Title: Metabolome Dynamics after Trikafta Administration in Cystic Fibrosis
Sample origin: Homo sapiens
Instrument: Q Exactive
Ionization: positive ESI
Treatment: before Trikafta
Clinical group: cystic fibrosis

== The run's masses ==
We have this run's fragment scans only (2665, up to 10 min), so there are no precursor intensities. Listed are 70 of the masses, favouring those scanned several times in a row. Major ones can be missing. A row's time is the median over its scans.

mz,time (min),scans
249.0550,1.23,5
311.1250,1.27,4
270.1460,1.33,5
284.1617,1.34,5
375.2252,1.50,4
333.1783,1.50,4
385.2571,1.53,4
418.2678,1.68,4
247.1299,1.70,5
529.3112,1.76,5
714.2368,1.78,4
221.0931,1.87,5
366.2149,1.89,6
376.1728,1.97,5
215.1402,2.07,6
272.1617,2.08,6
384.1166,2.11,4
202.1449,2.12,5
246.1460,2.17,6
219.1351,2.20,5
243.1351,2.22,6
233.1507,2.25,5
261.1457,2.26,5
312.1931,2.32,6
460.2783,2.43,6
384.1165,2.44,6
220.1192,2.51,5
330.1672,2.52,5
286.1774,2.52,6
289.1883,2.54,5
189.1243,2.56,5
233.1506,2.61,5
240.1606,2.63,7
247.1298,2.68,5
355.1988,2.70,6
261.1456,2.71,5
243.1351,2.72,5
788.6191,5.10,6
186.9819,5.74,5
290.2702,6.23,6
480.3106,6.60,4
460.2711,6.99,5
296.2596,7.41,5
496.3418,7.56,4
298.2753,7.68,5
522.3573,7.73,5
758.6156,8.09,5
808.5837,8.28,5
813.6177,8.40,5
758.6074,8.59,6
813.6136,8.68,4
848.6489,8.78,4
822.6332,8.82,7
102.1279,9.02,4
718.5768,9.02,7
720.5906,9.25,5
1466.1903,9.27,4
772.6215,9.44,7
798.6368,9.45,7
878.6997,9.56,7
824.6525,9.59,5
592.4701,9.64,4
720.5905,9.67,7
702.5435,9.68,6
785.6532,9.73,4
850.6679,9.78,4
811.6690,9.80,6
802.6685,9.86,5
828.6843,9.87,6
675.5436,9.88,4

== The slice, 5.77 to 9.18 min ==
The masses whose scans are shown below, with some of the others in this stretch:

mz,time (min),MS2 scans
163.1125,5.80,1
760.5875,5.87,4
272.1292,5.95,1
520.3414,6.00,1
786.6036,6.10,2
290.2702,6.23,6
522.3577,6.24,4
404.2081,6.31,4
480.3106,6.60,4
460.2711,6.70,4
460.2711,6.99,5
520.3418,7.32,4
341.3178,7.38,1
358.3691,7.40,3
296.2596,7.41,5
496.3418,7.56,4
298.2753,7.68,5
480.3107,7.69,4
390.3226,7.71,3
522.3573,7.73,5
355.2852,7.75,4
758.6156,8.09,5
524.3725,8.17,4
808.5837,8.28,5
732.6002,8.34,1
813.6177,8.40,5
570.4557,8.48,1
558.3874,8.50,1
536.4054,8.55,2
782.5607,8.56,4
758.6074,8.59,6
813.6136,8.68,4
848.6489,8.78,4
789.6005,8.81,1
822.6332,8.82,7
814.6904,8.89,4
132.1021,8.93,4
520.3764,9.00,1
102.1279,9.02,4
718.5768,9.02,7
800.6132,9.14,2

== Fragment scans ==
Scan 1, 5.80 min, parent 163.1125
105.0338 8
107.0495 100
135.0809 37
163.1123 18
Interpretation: Composition C11H15O+; not identified further. Confidence 1.00.
Assigned peaks: 105.0338 C7H5O+ loss of C4H10; 107.0495 C7H7O+ loss of C4H8; 135.0809 C9H11O+ loss of C2H4; 163.1123 C11H15O+ precursor
Possible structures for C11H16O2 [M+H-H2O]+ (probability): 0.18 1-(4-ethoxyphenyl)propan-1-ol, CCOc1ccc(C(O)CC)cc1; 0.82 not listed

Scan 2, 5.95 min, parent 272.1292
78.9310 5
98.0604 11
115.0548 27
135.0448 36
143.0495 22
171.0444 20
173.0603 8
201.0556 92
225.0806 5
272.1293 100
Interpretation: Level 3: C16H17NO3 | [M+H]+ | Piperyline or isomer | O=C(C=CC=Cc1ccc2c(c1)OCO2)N1CCCC1.
Assigned peaks: 98.0604 C5H8NO+; 115.0548 C9H7+; 135.0448 C8H7O2+; 143.0495 C10H7O+; 171.0444 C11H7O2+; 173.0603 C11H9O2+ loss of C5H9NO; 201.0556 C12H9O3+ loss of C4H9N; 272.1293 C16H18NO3+ precursor

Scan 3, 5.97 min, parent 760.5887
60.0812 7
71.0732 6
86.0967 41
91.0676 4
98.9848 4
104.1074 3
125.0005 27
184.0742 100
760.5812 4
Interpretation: Fragments are those of a phosphatidylcholine. Mass fits PC 34:1, C42H82NO8P, as [M+H]+. Sum composition; the individual chains are not resolved.
Assigned peaks: 60.0812 C3H10N+; 86.0967 C5H12N+; 98.9848 H4O4P+; 125.0005 C2H6O4P+; 184.0742 C5H15NO4P+; 760.5812 C42H83NO8P+ precursor

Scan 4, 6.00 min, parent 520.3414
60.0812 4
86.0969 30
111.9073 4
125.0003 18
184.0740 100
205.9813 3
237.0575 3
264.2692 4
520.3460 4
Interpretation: [M+H]+ of LPC 18:2, C26H50NO7P (rule-based lipid annotation).
Assigned peaks: 60.0812 C3H10N+; 86.0969 C5H12N+; 125.0003 C2H6O4P+; 184.0740 C5H15NO4P+; 520.3460 C26H51NO7P+ precursor

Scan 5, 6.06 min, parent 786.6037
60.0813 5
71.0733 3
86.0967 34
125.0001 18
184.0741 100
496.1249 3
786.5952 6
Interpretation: Fragments are those of a phosphatidylcholine. Mass fits PC 36:2, C44H84NO8P, as [M+H]+. Sum composition; the individual chains are not resolved.
Assigned peaks: 60.0813 C3H10N+; 86.0967 C5H12N+; 125.0001 C2H6O4P+; 184.0741 C5H15NO4P+; 786.5952 C44H85NO8P+ precursor

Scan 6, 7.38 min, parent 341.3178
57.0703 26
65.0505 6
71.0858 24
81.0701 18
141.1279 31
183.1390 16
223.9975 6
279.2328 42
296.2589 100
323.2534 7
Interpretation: Mass differences fit C2H7N to 296.2589. Ranked ion formulas (unconfirmed): C20H41N2O2+, score 0.80. The first would be C20H40N2O2 as [M+H]+. If C20H41N2O2+: fragment formulas: 296.2589 C18H34NO2+, 183.1390 C11H19O2+, 141.1279 C9H17O+, 81.0701 C6H9+, 71.0858 C5H11+, 57.0703 C4H9+.

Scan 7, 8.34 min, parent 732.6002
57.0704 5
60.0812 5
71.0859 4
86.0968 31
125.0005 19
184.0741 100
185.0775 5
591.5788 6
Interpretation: Low-mass fragments fit 86.0968 C5H12N+, 60.0812 C3H10N+.

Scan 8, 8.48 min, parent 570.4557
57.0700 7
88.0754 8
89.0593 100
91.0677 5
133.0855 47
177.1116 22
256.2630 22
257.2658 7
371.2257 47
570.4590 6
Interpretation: Low-mass fragments fit 89.0593 C4H9O2+, 88.0754 C4H10NO+, 57.0700 C4H9+. Possible markers: 89.0593 (polyethylene glycol unit).

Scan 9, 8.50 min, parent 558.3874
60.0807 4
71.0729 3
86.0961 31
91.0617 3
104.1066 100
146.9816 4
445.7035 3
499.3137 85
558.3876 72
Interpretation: Mass differences fit C3H9N to 499.3137. Low-mass fragments fit 104.1066 C5H14NO+, 86.0961 C5H12N+. Possible markers: 104.1066 (choline), 86.0961 (leucine or isoleucine immonium).

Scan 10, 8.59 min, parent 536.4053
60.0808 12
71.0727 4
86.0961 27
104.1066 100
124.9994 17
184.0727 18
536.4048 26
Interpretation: Low-mass fragments fit 104.1066 C5H14NO+, 86.0961 C5H12N+, 60.0808 C3H10N+. Possible markers: 104.1066 (choline).

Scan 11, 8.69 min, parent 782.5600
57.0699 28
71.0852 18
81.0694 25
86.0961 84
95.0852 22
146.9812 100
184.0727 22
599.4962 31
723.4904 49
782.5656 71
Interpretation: Low-mass fragments fit 95.0852 C7H11+, 86.0961 C5H12N+, 81.0694 C6H9+, 71.0852 C5H11+, 57.0699 C4H9+.

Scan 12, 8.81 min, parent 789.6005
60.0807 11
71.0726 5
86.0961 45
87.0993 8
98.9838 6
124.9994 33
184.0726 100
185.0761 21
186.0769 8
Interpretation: Low-mass fragments fit 86.0961 C5H12N+, 60.0807 C3H10N+.

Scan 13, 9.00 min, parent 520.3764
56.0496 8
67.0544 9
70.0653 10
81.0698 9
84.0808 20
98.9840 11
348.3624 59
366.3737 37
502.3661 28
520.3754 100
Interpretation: C27H55NO6P+; most likely C27H54NO6P as [M+H]+. No structure assigned. Confidence 0.81.
Assigned peaks: 56.0496 C3H6N+; 67.0544 C5H7+; 70.0653 C4H8N+; 81.0698 C6H9+; 84.0808 C5H10N+; 98.9840 H4O4P+; 348.3624 C24H46N+; 366.3737 C24H48NO+; 502.3661 C27H53NO5P+ loss of H2O; 520.3754 C27H55NO6P+ precursor

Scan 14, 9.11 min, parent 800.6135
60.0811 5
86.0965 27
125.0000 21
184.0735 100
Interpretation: Low-mass fragments fit 86.0965 C5H12N+, 60.0811 C3H10N+.

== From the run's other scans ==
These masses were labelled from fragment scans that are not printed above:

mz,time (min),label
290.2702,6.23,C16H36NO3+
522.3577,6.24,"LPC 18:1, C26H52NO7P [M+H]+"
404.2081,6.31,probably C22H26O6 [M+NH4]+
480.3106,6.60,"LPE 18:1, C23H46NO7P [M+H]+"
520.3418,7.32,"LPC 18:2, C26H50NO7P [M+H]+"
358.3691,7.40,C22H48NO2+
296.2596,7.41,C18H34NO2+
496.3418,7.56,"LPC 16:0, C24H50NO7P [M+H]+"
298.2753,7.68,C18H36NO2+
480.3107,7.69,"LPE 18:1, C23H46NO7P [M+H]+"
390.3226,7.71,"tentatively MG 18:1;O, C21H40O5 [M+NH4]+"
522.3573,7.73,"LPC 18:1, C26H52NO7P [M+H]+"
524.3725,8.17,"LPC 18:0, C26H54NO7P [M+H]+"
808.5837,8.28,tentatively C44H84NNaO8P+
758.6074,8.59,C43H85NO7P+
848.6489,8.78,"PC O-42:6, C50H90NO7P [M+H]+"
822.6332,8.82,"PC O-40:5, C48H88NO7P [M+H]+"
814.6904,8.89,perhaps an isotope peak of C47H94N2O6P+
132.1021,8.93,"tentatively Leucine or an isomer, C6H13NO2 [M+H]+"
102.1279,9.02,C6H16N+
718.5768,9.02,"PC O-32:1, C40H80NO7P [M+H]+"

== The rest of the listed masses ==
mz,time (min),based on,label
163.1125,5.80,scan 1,C11H15O+
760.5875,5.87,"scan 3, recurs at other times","PC 34:1, C42H82NO8P [M+H]+ (perhaps background, or a peak's tail)"
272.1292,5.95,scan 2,"tentatively Piperyline or an isomer, C16H17NO3 [M+H]+"
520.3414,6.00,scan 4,"LPC 18:2, C26H50NO7P [M+H]+"
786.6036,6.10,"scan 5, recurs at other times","PC 36:2, C44H84NO8P [M+H]+ (perhaps background, or a peak's tail)"
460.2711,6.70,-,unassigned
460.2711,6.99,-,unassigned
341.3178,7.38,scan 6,unassigned
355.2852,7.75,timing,probably [M+H-H2O]+ of the molecule that gives 390.3226 (tentatively MG 18:1;O)
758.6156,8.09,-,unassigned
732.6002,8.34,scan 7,unassigned
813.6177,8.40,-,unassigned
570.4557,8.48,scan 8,unassigned
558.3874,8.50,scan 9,unassigned
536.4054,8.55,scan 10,unassigned
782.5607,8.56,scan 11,unassigned
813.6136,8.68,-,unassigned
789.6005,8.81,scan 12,unassigned
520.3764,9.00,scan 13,probably C27H54NO6P [M+H]+
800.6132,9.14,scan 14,unassigned

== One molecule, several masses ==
- At 7.71 min, 2 masses probably come from one molecule, tentatively MG 18:1;O (C21H40O5): 390.3226 [M+NH4]+ and 355.2852 [M+H-H2O]+.